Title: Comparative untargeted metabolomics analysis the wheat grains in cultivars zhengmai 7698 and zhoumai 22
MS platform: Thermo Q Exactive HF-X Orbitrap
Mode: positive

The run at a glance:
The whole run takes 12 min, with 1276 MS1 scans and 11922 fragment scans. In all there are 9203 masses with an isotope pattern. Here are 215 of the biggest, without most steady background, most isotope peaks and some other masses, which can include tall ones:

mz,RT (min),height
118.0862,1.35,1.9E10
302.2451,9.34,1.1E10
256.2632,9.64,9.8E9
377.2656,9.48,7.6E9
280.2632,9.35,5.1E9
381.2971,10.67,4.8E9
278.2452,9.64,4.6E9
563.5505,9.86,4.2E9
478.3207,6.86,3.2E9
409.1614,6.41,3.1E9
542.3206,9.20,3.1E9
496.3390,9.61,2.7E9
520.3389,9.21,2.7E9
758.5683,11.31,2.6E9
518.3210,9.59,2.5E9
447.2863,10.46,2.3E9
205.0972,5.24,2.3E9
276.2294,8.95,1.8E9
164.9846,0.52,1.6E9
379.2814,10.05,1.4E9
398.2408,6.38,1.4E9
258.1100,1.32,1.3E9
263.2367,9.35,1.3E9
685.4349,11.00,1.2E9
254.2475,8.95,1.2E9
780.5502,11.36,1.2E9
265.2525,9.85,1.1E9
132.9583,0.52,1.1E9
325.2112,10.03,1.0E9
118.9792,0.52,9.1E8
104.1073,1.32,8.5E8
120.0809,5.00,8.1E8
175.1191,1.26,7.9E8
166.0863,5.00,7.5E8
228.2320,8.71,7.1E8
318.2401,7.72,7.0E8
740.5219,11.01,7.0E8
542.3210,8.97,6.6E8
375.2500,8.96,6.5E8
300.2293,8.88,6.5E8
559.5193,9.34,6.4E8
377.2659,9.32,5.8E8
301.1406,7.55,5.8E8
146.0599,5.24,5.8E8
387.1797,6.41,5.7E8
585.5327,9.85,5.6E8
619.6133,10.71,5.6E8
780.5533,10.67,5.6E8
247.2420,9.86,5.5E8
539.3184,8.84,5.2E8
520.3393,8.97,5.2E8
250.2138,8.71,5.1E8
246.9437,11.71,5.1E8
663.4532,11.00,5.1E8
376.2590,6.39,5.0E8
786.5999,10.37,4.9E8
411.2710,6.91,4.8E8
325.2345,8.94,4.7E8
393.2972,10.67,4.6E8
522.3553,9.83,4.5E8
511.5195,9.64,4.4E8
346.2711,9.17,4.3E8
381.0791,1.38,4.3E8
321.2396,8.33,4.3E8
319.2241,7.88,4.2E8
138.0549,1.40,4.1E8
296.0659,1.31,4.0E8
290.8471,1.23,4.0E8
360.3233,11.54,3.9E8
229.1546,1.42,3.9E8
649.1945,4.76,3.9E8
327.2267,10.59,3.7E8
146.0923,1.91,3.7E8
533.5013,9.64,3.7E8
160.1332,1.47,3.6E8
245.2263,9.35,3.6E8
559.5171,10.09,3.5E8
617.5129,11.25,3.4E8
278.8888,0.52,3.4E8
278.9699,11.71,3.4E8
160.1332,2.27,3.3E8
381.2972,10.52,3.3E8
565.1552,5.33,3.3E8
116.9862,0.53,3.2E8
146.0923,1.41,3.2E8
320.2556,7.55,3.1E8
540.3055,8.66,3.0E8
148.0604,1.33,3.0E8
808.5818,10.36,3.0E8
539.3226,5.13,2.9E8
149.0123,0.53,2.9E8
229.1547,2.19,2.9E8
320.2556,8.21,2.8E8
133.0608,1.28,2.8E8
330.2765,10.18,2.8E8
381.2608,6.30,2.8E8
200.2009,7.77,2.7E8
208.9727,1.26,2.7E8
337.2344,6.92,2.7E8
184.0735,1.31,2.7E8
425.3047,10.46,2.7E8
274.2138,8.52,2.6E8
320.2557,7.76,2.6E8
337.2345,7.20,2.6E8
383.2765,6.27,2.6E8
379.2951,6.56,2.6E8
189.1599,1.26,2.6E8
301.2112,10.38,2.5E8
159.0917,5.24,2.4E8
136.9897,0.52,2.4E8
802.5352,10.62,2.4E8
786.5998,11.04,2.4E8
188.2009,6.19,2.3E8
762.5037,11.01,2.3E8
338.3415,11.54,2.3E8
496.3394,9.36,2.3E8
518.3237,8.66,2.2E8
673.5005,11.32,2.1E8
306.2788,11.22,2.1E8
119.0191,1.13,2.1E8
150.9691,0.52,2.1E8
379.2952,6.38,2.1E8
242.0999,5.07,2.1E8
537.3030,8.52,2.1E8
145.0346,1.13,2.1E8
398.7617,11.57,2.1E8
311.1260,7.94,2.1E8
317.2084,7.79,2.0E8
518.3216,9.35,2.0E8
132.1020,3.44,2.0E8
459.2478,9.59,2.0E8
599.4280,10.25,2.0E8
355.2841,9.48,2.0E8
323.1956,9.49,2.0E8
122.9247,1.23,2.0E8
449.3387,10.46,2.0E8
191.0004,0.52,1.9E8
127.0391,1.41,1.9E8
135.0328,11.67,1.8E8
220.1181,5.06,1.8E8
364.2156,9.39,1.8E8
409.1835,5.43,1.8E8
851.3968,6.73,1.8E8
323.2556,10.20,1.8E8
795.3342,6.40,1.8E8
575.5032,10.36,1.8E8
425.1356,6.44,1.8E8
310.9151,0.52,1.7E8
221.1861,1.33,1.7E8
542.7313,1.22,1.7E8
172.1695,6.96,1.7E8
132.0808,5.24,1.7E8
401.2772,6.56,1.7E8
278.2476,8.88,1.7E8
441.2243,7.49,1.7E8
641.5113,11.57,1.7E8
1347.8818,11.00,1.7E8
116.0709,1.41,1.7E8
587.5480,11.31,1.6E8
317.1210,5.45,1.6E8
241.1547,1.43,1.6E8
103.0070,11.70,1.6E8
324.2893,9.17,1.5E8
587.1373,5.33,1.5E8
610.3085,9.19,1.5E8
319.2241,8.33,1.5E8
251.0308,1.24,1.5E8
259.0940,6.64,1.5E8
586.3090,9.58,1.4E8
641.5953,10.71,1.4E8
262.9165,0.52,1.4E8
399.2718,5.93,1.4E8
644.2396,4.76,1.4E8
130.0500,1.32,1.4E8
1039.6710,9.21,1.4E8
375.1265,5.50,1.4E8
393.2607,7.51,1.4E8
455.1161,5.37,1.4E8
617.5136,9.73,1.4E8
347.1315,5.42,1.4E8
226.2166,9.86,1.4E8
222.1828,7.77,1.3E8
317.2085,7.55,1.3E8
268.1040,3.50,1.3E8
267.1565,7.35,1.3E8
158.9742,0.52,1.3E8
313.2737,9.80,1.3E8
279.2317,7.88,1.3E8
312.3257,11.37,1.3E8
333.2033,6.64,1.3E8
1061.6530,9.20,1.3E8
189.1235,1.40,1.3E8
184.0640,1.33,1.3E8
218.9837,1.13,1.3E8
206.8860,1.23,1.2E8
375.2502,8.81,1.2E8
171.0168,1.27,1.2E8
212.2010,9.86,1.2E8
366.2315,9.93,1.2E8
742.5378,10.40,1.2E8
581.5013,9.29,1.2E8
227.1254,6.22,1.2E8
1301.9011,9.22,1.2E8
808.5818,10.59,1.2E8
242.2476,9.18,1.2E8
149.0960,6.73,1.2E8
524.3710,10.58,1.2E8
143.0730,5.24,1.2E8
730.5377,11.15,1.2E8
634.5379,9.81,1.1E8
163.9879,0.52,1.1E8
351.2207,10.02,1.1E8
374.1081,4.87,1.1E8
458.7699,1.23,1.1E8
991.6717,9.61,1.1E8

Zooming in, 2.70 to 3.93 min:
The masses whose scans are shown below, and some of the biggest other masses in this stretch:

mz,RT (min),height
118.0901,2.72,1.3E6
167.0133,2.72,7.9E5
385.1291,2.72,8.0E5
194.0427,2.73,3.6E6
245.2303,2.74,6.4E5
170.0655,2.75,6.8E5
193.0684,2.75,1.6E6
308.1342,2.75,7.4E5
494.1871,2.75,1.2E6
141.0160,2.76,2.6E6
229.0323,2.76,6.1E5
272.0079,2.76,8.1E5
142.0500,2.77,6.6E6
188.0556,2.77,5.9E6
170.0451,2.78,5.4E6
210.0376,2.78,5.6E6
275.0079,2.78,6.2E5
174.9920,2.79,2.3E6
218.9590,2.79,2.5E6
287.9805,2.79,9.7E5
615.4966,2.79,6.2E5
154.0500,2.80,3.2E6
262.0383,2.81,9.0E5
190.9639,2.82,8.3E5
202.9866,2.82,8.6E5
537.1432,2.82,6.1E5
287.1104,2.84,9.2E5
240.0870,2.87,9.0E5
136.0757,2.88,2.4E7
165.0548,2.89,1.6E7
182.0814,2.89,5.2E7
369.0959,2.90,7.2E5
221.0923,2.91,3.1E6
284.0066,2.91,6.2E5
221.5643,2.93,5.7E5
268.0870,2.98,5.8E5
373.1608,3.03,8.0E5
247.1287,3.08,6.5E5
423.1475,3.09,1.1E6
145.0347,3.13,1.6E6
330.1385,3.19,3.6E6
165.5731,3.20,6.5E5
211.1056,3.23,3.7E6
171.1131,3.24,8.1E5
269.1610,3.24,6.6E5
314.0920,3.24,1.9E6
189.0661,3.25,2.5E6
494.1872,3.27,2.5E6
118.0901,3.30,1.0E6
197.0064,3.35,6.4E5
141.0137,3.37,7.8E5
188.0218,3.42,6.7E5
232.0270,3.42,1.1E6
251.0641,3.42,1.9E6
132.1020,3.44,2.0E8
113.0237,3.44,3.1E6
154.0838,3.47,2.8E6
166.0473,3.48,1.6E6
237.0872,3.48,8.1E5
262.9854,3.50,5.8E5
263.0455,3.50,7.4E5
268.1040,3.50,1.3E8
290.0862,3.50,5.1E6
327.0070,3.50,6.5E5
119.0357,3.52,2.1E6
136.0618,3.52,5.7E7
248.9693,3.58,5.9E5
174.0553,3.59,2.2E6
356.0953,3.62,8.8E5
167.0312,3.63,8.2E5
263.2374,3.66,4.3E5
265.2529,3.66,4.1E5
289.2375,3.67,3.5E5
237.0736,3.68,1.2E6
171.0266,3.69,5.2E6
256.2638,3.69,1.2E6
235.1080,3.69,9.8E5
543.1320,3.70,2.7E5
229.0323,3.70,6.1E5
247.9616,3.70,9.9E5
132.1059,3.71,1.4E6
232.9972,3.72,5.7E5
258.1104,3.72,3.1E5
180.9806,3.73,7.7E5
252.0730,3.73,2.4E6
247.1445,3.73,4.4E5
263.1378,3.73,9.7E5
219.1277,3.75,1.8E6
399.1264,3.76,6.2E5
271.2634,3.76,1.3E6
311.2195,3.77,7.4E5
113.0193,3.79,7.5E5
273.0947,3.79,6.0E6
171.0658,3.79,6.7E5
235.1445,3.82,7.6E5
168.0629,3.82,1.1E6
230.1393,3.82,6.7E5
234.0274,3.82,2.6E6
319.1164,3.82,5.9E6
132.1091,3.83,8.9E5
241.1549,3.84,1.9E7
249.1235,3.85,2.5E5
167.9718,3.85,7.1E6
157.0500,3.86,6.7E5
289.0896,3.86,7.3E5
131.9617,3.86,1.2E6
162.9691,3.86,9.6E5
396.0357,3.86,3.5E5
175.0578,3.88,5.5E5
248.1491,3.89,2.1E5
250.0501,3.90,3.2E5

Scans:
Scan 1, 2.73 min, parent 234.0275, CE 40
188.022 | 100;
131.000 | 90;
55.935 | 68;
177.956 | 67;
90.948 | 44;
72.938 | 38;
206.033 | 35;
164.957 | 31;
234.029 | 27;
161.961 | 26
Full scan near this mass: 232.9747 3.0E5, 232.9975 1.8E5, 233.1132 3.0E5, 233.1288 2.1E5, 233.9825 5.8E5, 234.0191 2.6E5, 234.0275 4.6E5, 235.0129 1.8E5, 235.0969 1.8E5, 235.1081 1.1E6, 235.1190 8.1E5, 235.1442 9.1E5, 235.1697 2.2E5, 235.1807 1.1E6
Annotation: Reads as inorganic or metal-containing ion. The spectrum may be mixed.

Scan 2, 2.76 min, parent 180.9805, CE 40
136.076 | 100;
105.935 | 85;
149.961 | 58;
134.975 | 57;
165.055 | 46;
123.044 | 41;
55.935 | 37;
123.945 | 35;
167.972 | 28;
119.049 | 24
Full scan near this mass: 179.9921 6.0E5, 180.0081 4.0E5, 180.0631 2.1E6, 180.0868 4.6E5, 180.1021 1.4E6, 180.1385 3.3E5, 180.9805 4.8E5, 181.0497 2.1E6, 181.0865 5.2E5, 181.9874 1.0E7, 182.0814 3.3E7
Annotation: Reads as inorganic or metal-containing ion. The spectrum may be mixed.

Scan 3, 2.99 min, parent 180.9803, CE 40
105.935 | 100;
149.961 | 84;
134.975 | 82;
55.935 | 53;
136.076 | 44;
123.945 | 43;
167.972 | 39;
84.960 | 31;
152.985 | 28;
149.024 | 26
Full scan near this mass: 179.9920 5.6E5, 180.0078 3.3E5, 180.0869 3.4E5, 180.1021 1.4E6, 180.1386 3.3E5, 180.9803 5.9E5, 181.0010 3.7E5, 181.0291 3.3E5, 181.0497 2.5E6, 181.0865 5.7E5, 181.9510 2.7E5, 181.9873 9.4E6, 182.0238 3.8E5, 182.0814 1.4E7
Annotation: Reads as inorganic or metal-containing ion. The spectrum may be mixed.

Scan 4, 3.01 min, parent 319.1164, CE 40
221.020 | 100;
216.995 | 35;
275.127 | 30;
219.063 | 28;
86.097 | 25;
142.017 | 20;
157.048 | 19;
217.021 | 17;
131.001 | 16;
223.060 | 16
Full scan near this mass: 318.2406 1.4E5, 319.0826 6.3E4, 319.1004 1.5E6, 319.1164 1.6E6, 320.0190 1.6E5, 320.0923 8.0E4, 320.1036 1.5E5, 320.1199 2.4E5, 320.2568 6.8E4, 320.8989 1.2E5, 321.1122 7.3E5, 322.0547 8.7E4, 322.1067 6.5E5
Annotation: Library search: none. Formula: undetermined. Neutral losses: CO2 to 275.127. Fragments with one fitting formula: 86.097 C5H12N+. Commonly read as 86.097 (leucine or isoleucine immonium), though other structures fit.

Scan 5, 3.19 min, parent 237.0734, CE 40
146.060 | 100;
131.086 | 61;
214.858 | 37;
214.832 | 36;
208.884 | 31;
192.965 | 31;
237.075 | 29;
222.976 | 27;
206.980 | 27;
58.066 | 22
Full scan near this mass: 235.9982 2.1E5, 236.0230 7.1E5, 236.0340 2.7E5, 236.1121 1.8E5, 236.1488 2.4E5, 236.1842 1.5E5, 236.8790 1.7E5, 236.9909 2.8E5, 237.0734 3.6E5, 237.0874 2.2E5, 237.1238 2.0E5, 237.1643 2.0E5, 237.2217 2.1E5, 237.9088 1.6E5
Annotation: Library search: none. Formula: undetermined. The spectrum may be mixed.

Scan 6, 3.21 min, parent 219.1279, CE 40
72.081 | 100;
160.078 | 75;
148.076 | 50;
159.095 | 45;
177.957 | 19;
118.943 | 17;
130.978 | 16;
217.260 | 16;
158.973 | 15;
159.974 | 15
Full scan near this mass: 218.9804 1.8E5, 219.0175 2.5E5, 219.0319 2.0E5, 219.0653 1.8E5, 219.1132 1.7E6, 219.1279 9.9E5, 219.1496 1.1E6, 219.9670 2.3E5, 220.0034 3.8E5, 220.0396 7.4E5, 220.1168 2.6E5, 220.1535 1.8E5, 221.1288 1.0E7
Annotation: Ion formula probably C8H19N4OS+. The call may need more than this one scan. The spectrum may be mixed.
Assigned peaks: m/z 159.095 C7H15N2S+ (loss of CH4N2O) | m/z 72.081 C4H10N+

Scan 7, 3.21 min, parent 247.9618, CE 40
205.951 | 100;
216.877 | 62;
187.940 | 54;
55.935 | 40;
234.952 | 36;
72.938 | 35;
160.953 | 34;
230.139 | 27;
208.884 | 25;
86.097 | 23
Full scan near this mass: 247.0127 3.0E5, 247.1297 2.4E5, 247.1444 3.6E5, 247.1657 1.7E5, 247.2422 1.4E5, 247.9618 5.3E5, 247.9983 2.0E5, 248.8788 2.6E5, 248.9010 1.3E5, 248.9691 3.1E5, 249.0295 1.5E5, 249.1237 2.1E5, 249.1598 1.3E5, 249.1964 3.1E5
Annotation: Reads as inorganic or metal-containing ion. The spectrum may be mixed.

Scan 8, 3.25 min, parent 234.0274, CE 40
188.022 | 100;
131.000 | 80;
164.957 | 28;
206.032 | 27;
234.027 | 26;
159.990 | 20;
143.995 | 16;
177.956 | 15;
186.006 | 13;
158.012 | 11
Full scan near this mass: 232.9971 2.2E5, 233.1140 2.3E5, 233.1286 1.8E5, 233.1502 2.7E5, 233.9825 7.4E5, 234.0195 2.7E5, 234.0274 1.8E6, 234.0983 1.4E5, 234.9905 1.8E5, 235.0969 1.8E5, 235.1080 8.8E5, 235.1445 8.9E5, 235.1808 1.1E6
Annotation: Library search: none. Candidate ion formulas, none certain: C6H9N3O5P+ 0.65. Top candidate: [M+H]+ of C6H8N3O5P. If C6H9N3O5P+: assigned product ions: 206.032 C5H9N3O4P+, 188.022 C5H7N3O3P+, 186.006 C5H5N3O3P+, 159.990 C3H3N3O3P+. Neutral losses: CO to 206.032, CH2O2 to 188.022.

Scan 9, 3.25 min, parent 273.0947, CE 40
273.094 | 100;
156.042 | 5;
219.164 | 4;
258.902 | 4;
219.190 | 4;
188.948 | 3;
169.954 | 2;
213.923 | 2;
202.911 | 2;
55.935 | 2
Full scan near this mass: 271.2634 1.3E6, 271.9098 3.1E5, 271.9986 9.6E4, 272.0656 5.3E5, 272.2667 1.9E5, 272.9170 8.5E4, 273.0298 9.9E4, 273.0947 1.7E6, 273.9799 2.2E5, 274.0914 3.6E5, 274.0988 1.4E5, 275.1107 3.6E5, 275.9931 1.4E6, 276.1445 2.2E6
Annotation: Reads as inorganic or metal-containing ion. This scan alone may not settle the call.

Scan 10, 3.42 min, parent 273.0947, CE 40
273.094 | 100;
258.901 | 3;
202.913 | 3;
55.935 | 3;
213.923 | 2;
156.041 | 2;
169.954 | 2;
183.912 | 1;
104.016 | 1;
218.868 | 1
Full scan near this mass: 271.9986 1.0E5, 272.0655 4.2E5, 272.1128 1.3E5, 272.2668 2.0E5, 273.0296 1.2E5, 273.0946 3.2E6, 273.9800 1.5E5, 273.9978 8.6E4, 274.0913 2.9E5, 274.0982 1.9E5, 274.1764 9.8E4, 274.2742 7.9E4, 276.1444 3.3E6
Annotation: Reads as inorganic or metal-containing ion. This scan alone may not settle the call.

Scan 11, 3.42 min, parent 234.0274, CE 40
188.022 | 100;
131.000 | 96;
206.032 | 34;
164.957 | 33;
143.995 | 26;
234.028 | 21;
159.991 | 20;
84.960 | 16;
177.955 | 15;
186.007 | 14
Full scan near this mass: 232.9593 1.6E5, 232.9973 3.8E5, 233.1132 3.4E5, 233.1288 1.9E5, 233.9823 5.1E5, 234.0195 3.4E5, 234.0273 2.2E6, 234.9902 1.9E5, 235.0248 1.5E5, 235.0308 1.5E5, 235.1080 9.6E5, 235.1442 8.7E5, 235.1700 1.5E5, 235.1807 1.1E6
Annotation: Probably not a sample metabolite as such: nickel adduct ion, NiC7H14NO4+.

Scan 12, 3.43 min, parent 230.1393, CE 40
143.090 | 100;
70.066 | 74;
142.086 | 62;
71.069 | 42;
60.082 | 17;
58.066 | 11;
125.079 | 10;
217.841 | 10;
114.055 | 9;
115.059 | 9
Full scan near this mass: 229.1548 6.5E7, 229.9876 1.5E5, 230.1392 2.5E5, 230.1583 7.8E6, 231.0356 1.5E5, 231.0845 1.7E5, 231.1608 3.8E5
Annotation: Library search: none. Formula: undetermined. Fragments with one fitting formula: 142.086 C7H12NO2+, 114.055 C5H8NO2+, 70.066 C4H8N+, 60.082 C3H10N+, 58.066 C3H8N+. Commonly read as 70.066 (proline immonium), though other structures fit. The spectrum may be mixed.

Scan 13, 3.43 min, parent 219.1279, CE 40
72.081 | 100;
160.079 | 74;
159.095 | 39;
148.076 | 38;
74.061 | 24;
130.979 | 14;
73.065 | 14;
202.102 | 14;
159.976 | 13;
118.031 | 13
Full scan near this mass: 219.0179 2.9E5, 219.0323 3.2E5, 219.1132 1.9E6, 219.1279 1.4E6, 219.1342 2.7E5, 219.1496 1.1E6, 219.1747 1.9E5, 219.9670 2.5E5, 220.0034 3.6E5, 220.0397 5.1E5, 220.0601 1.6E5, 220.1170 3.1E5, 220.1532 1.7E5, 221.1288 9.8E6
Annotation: Ion formula probably C8H19N4OS+. The call may need more than this one scan. The spectrum may be mixed.
Assigned peaks: m/z 202.102 C8H16N3OS+ (loss of NH3) | m/z 160.079 C7H14NOS+ (loss of CH5N3) | m/z 159.095 C7H15N2S+ (loss of CH4N2O) | m/z 74.061 C3H8NO+ | m/z 73.065 C4H9O+ | m/z 72.081 C4H10N+

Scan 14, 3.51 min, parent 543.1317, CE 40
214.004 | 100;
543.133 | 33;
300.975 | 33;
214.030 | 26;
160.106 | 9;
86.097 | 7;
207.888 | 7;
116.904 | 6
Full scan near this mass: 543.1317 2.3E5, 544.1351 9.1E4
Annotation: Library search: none. Candidate ion formulas, none certain: C26H22F3N4O4S+ 0.16. Fragments with one fitting formula: 86.097 C5H12N+.

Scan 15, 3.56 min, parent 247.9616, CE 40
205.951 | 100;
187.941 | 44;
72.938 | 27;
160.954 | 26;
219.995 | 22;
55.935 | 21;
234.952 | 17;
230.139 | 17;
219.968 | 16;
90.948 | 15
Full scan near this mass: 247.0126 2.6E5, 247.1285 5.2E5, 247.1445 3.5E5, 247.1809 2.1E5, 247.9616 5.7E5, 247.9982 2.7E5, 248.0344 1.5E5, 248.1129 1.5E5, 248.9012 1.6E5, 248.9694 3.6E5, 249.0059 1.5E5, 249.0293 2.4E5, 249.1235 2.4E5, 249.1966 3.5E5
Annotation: Reads as inorganic or metal-containing ion. The spectrum may be mixed.

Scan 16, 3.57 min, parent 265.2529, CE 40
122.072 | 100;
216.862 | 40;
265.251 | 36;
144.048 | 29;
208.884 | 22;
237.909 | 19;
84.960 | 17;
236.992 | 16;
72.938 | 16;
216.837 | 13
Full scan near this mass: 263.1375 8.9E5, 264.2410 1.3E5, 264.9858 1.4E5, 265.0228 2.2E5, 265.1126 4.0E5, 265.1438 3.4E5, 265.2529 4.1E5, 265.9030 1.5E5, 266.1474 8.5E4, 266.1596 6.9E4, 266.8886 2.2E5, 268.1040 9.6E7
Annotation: Ion formula probably C18H33O+. Another ion of the same compound would help confirm this. The spectrum may be mixed.

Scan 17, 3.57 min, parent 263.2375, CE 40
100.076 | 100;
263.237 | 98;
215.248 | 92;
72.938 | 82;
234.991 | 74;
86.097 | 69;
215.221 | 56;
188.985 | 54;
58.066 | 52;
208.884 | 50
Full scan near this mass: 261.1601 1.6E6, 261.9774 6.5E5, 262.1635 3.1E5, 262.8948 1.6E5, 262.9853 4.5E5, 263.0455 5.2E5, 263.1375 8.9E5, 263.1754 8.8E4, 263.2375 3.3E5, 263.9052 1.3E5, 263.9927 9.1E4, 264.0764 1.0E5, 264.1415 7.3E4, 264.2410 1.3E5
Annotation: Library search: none. Formula: undetermined. Fragments with one fitting formula: 58.066 C3H8N+. The spectrum may be mixed.

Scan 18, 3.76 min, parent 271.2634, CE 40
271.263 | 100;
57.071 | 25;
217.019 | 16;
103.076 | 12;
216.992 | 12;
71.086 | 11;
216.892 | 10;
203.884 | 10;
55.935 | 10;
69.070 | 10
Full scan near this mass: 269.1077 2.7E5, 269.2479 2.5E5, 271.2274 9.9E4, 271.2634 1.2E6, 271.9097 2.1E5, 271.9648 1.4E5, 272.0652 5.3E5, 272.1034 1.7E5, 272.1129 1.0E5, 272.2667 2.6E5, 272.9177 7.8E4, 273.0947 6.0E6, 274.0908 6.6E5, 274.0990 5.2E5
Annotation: Ion formula C17H35O2+; adduct and structure open.

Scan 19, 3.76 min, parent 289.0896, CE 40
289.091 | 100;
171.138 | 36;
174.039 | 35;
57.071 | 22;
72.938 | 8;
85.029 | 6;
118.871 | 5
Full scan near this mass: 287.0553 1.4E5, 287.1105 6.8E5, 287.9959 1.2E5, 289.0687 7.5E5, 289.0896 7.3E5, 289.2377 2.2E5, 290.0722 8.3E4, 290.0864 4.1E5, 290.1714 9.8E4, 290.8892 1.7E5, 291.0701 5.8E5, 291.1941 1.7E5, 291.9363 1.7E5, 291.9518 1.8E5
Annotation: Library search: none. Formula: undetermined. Fragments with one fitting formula: 85.029 C4H5O2+, 57.071 C4H9+. The spectrum may be mixed.

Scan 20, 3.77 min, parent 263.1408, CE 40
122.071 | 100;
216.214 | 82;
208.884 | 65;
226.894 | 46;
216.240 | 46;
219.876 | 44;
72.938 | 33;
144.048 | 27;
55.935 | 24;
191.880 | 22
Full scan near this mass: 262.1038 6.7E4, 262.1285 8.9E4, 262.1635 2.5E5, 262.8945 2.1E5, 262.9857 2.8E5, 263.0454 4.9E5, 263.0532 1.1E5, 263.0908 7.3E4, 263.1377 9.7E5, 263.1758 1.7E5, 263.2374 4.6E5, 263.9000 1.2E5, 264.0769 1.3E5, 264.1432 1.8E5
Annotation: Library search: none. Formula: undetermined.

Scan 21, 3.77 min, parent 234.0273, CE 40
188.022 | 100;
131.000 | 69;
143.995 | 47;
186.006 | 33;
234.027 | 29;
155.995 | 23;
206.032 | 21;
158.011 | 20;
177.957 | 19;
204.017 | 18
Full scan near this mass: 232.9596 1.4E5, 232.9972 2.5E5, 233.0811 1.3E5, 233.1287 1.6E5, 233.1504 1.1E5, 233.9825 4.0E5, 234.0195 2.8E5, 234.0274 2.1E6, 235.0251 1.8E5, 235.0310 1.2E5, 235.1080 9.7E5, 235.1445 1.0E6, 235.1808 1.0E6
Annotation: Probably not a sample metabolite as such: nickel adduct ion, NiC7H14NO4+.

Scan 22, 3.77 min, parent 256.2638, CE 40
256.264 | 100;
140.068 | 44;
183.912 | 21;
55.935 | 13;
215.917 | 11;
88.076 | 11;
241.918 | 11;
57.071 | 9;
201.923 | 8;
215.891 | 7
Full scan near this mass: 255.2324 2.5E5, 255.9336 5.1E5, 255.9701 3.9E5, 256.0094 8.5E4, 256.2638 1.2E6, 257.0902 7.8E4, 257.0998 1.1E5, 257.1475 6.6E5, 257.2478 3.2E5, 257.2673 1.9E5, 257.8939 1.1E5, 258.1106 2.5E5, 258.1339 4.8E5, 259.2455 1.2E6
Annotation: C16H34NO+; most likely C16H33NO as [M+H]+. No structure assigned.

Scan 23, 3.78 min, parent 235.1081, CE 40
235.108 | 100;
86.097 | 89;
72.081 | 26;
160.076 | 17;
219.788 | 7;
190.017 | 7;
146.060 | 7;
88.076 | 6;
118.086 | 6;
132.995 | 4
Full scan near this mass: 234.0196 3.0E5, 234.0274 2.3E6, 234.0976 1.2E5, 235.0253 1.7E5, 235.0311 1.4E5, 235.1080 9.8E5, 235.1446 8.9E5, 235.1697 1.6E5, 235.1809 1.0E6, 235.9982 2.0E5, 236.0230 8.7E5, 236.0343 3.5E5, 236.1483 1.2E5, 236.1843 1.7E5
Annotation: C12H15N2O3+; most likely C12H14N2O3 as [M+H]+. No structure assigned. The spectrum may be mixed.

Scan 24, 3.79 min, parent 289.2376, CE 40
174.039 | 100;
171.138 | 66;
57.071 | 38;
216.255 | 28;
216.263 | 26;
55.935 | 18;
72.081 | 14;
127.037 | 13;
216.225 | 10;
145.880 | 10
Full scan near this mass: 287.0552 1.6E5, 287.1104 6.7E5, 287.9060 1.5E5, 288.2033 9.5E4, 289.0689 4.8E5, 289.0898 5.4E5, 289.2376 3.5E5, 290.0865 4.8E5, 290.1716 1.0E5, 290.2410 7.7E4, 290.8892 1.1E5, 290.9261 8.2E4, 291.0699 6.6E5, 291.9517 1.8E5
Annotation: Ion formula probably C16H33O4+. The spectrum may be mixed.

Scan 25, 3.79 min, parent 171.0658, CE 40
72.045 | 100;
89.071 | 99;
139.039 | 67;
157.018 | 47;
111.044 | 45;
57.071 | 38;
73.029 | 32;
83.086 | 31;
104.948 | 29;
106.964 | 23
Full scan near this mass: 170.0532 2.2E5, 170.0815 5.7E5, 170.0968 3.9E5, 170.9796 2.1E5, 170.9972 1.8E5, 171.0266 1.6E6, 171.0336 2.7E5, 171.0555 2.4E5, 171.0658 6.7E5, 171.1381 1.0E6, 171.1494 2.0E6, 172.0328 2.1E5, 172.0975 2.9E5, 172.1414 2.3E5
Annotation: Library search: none. Formula: undetermined. Neutral losses: CH4O to 139.039, C2H4O2 to 111.044. Fragments with one fitting formula: 111.044 C6H7O2+, 89.071 C3H9N2O+, 83.086 C6H11+, 73.029 C3H5O2+, 57.071 C4H9+. The spectrum may be mixed.

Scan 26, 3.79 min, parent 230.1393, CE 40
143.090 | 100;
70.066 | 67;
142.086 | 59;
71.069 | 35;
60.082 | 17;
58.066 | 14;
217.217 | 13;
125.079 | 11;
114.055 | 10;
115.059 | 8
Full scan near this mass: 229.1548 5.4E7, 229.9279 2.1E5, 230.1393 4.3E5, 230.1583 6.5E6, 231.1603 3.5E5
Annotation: Ion formula C11H20NO4+; adduct and structure open. May be an in-source fragment. The spectrum may be mixed.
Assigned peaks: m/z 142.086 C7H12NO2+ (loss of C4H8O2) | m/z 114.055 C5H8NO2+ | m/z 70.066 C4H8N+ | m/z 60.082 C3H10N+ | m/z 58.066 C3H8N+

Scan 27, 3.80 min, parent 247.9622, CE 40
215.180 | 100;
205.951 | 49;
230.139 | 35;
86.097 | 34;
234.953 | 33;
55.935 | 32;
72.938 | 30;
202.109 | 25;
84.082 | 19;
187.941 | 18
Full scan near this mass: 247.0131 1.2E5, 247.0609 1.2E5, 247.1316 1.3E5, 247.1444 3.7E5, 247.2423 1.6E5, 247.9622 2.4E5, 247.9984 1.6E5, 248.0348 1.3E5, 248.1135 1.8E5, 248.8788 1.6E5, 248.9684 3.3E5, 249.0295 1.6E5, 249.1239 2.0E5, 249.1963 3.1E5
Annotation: Reads as inorganic or metal-containing ion. The spectrum may be mixed.

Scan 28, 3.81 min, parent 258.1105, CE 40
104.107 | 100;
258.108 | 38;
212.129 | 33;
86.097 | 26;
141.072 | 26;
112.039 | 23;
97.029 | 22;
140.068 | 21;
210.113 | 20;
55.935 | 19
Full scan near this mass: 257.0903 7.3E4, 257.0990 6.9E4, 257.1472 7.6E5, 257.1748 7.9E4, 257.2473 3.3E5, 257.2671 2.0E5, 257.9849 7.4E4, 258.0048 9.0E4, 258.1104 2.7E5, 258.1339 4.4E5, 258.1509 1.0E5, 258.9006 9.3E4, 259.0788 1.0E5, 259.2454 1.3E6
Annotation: Ion formula C8H21NO6P+; adduct and structure open. The spectrum may be mixed.

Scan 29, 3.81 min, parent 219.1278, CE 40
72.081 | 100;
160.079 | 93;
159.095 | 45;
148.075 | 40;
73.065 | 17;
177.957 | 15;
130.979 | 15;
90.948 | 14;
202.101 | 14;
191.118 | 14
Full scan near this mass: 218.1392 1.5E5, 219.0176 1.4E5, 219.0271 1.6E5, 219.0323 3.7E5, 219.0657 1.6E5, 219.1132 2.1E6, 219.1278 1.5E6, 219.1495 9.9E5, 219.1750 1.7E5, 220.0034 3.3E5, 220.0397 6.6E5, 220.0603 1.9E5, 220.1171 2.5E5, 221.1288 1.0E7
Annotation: Ion formula probably C8H19N4OS+. The call may need more than this one scan. The spectrum may be mixed.
Assigned peaks: m/z 202.101 C8H16N3OS+ (loss of NH3) | m/z 160.079 C7H14NOS+ (loss of CH5N3) | m/z 159.095 C7H15N2S+ (loss of CH4N2O) | m/z 73.065 C4H9O+ | m/z 72.081 C4H10N+

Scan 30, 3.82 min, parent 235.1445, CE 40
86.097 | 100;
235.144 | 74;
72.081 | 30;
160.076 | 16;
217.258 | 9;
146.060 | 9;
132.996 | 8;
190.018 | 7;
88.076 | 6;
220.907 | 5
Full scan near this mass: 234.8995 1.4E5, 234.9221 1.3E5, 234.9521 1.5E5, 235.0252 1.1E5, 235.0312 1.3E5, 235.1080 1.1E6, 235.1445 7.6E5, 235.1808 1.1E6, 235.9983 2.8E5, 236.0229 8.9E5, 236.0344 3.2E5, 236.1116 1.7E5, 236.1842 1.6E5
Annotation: Tentatively CC(O)CNCCc1c[nH]c2ccc(O)cc12 or a related isomer (C13H18N2O2, [M+H]+). The call may need more than this one scan. The spectrum may be mixed.
Chance of each structure for C13H18N2O2 [M+H]+: CC(O)CNCCc1c[nH]c2ccc(O)cc12: 38% | CC(CO)NCCc1c[nH]c2ccc(O)cc12: 3% | none of these: 59%
Assigned peaks: m/z 235.144 C13H19N2O2+ (precursor) | m/z 160.076 C10H10NO+ (loss of C3H9NO) | m/z 146.060 C9H8NO+ (loss of C4H11NO) | m/z 88.076 C4H10NO+ | m/z 86.097 C5H12N+ | m/z 72.081 C4H10N+

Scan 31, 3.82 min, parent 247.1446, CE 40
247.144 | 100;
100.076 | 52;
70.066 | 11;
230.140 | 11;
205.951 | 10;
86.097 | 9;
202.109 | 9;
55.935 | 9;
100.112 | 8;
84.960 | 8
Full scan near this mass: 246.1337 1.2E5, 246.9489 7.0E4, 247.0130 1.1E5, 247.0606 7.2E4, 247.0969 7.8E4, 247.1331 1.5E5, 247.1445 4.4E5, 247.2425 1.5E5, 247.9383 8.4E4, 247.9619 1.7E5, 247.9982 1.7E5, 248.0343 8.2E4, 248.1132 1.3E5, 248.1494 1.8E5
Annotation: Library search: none. Formula: undetermined. Fragments with one fitting formula: 100.112 C6H14N+, 100.076 C5H10NO+, 86.097 C5H12N+, 70.066 C4H8N+. Commonly read as 86.097 (leucine or isoleucine immonium), 70.066 (proline immonium), though other structures fit. The spectrum may be mixed.

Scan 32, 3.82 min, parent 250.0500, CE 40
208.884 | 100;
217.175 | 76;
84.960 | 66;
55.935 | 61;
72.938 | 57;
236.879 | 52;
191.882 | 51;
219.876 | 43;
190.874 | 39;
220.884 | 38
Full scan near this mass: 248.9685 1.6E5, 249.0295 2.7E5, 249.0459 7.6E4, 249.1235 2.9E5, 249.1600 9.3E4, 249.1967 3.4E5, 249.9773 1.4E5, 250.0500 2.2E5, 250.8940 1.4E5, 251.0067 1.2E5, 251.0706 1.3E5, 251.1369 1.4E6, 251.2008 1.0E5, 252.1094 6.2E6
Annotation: Reads as inorganic or metal-containing ion.

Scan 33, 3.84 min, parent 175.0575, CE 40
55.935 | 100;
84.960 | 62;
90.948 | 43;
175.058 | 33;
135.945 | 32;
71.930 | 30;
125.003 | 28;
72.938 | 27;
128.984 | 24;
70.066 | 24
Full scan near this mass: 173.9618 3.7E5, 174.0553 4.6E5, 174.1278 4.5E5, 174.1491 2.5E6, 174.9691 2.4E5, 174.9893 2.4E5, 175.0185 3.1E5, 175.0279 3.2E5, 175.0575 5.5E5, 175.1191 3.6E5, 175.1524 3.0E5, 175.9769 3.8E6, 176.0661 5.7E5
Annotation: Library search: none. Formula: undetermined. The spectrum may be mixed.

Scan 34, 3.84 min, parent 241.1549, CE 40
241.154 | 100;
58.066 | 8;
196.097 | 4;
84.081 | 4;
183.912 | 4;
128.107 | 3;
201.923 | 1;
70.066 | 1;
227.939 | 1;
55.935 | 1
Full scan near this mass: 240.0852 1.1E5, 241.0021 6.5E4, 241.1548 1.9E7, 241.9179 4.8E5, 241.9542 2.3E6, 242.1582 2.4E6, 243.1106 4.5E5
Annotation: Ion formula probably C12H21N2O3+.
Chance of each structure for C12H21N2O3 [M]+: N,N-dimethyl-prolyl-proline, C[N+]1(C)CCCC1C(=O)N1CCCC1C(=O)O: 41% | none of these: 59%
Assigned peaks: m/z 241.154 C12H21N2O3+ (precursor) | m/z 196.097 C10H14NO3+ (loss of C2H7N) | m/z 128.107 C7H14NO+ | m/z 84.081 C5H10N+ | m/z 70.066 C4H8N+ | m/z 58.066 C3H8N+

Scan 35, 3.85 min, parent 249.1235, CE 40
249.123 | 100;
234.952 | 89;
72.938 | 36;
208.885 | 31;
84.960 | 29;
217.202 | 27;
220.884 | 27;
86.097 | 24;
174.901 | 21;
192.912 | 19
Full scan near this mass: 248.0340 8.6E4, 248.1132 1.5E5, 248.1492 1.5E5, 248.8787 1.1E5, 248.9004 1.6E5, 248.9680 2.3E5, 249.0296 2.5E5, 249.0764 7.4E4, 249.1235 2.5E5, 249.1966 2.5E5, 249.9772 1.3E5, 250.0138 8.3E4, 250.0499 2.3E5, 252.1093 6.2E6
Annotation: Reads as inorganic or metal-containing ion. The spectrum may be mixed.

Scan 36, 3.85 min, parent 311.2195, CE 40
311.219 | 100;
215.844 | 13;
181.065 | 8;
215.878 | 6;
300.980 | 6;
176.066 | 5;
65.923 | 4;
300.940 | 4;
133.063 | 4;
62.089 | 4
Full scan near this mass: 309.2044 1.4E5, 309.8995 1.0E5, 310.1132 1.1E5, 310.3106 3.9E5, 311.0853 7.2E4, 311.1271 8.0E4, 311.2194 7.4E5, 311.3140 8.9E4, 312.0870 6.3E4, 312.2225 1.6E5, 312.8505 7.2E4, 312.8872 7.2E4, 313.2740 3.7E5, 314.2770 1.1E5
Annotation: Ion formula probably C16H32NaO4+. Another ion of the same compound would help confirm this.

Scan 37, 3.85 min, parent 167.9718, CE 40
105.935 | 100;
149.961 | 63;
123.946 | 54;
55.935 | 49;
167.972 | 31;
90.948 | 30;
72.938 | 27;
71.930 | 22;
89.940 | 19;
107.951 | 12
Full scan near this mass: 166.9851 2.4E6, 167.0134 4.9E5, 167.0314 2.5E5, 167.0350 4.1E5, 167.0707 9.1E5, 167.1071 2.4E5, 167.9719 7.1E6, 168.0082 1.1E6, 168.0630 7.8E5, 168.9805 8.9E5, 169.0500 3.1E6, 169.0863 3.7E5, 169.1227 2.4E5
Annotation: Reads as inorganic or metal-containing ion.

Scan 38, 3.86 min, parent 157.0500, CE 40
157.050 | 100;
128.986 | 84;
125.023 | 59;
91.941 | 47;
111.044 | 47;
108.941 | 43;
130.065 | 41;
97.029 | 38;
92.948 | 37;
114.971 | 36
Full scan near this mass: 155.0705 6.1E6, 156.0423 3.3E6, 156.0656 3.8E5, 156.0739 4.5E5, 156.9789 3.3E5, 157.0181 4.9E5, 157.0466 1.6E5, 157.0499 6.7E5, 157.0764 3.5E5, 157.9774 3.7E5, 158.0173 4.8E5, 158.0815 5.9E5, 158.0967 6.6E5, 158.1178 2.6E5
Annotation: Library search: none. Formula: undetermined. Neutral losses: CH4O to 125.023, CH2O2 to 111.044, C2H4O2 to 97.029. Fragments with one fitting formula: 111.044 C6H7O2+, 97.029 C5H5O2+. The spectrum may be mixed.

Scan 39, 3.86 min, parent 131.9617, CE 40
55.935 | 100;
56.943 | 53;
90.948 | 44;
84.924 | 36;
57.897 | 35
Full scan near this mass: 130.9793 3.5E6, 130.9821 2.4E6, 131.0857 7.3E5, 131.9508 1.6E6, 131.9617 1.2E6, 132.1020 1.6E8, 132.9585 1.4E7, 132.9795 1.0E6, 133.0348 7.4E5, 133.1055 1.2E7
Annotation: Reads as inorganic or metal-containing ion. The spectrum may be mixed.

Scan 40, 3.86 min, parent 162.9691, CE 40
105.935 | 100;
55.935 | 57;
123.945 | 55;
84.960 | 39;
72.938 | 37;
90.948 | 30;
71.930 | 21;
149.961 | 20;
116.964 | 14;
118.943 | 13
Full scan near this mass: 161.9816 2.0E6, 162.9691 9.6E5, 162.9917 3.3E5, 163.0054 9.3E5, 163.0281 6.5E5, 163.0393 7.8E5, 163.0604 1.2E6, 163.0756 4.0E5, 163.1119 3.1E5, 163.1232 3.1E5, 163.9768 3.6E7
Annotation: Reads as inorganic or metal-containing ion. The spectrum may be mixed.

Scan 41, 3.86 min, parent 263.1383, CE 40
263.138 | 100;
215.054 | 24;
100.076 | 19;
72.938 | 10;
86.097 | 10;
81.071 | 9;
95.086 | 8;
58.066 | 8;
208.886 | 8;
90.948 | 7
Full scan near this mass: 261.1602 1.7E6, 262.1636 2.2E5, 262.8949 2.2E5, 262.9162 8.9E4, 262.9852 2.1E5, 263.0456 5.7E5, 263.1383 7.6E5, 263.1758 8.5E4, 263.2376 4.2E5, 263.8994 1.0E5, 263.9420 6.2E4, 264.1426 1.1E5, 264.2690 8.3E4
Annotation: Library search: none. Formula: undetermined. Fragments with one fitting formula: 100.076 C5H10NO+, 95.086 C7H11+, 86.097 C5H12N+, 81.071 C6H9+, 58.066 C3H8N+. Commonly read as 86.097 (leucine or isoleucine immonium), though other structures fit. The spectrum may be mixed.

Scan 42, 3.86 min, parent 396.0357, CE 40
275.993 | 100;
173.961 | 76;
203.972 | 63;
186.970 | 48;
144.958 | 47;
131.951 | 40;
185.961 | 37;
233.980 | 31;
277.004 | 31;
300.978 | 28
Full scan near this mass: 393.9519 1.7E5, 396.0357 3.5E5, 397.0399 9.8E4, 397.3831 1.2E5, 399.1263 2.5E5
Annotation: Reads as inorganic or metal-containing ion.

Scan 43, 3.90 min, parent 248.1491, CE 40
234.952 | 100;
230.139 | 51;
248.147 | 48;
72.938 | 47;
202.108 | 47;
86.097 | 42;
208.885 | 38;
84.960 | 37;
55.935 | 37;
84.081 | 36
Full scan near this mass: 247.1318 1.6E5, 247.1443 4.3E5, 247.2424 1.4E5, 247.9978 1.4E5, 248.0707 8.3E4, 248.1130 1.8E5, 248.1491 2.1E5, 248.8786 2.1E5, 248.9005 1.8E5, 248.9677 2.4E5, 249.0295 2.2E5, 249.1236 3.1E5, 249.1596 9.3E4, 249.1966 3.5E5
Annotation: Ion formula probably C11H22NO5+. The call may need more than this one scan. Much of the strong signal is not assigned to this ion. The spectrum may be mixed.

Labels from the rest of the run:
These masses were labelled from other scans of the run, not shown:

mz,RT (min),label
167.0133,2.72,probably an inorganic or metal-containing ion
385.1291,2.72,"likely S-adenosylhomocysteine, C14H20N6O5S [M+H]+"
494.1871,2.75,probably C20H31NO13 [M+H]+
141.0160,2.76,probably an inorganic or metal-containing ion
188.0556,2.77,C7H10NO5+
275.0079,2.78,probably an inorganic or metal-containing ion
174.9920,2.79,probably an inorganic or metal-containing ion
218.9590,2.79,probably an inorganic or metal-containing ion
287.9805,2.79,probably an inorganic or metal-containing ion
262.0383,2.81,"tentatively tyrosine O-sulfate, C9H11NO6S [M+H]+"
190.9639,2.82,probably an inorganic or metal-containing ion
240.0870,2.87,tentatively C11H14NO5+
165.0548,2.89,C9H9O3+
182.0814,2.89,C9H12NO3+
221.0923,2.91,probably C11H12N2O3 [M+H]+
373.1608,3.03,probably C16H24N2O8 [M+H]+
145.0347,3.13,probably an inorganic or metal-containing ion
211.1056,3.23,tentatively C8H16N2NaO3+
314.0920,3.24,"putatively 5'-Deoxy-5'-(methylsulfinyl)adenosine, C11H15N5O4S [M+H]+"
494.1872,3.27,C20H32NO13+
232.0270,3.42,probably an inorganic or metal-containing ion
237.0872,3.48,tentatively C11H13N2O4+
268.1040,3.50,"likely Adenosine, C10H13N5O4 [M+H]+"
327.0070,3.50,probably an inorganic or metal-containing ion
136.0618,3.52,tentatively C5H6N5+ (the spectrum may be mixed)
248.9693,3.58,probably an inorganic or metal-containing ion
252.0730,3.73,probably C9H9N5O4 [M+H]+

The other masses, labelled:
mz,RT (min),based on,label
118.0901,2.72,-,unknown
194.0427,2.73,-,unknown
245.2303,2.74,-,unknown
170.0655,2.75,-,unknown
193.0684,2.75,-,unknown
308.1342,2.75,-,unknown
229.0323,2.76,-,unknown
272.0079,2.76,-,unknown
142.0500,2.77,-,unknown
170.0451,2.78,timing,probably [M+H-H2O]+ of the molecule that gives 188.0556 (C7H9NO5)
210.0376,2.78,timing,probably [M+Na]+ of the molecule that gives 188.0556 (C7H9NO5)
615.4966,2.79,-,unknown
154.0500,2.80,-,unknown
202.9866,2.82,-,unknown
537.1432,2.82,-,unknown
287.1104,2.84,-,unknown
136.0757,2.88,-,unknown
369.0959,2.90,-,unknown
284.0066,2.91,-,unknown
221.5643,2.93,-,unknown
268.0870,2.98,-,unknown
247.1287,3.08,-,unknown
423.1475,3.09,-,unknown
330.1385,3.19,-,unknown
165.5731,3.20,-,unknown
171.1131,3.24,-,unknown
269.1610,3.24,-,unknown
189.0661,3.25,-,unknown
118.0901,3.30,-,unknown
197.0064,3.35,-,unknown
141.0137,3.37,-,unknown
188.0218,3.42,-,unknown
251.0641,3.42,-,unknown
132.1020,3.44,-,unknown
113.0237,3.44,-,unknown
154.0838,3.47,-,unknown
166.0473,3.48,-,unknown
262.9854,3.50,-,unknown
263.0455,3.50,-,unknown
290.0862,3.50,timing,probably [M+Na]+ of the molecule that gives 268.1040 (likely Adenosine)
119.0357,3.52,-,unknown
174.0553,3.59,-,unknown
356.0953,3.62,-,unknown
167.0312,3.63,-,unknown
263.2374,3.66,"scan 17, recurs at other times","unknown (perhaps background, or a peak's tail)"
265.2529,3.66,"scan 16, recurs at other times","tentatively C18H33O+ (the spectrum may be mixed) (perhaps background, or a peak's tail)"
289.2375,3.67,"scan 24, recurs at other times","tentatively C16H33O4+ (the spectrum may be mixed) (perhaps background, or a peak's tail)"
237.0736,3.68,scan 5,unknown
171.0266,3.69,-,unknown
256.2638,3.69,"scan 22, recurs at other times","probably C16H33NO [M+H]+ (perhaps background, or a peak's tail)"
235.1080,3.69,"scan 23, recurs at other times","probably C12H14N2O3 [M+H]+ (the spectrum may be mixed) (perhaps background, or a peak's tail)"
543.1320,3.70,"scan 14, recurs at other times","unknown (perhaps background, or a peak's tail)"
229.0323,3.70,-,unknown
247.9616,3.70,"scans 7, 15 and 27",probably an inorganic or metal-containing ion
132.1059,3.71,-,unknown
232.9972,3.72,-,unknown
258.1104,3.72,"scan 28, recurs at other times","probably C8H21NO6P+ (the spectrum may be mixed) (perhaps background, or a peak's tail)"
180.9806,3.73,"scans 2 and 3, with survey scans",probably an isotope peak of 178.9851
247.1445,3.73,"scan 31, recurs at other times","unknown (perhaps background, or a peak's tail)"
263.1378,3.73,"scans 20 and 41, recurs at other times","unknown (perhaps background, or a peak's tail)"
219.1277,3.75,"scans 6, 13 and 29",tentatively C8H19N4OS+ (the spectrum may be mixed)
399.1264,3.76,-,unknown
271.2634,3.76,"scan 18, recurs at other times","probably C17H35O2+ (perhaps background, or a peak's tail)"
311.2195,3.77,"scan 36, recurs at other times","tentatively C16H32NaO4+ (perhaps background, or a peak's tail)"
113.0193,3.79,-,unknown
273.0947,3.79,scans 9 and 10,probably an inorganic or metal-containing ion
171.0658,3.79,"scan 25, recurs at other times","unknown (perhaps background, or a peak's tail)"
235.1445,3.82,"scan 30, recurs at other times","tentatively CC(O)CNCCc1c[nH]c2ccc(O)cc12 or an isomer, C13H18N2O2 [M+H]+ (the spectrum may be mixed) (perhaps background, or a peak's tail)"
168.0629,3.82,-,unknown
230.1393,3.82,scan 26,probably C11H20NO4+ (the spectrum may be mixed)
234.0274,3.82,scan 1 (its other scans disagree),probably an inorganic or metal-containing ion
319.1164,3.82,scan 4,unknown
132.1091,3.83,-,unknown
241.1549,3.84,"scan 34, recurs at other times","tentatively C12H21N2O3+ (perhaps background, or a peak's tail)"
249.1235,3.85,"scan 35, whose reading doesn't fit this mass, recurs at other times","unknown (perhaps background, or a peak's tail)"
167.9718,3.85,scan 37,probably an inorganic or metal-containing ion
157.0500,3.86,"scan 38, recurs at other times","unknown (perhaps background, or a peak's tail)"
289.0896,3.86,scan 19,unknown
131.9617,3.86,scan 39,probably an inorganic or metal-containing ion
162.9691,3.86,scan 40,probably an inorganic or metal-containing ion
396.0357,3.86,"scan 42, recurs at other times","probably an inorganic or metal-containing ion (perhaps background, or a peak's tail)"
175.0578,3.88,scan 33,unknown
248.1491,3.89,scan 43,tentatively C11H22NO5+ (the spectrum may be mixed)
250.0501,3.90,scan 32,probably an inorganic or metal-containing ion

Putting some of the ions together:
- At 2.77 min, 3 masses probably come from one molecule, C7H9NO5: 188.0556 [M+H]+, 210.0376 [M+Na]+ and 170.0451 [M+H-H2O]+.
- At 3.50 min, 2 masses probably come from one molecule, likely Adenosine (C10H13N5O4): 268.1040 [M+H]+ and 290.0862 [M+Na]+.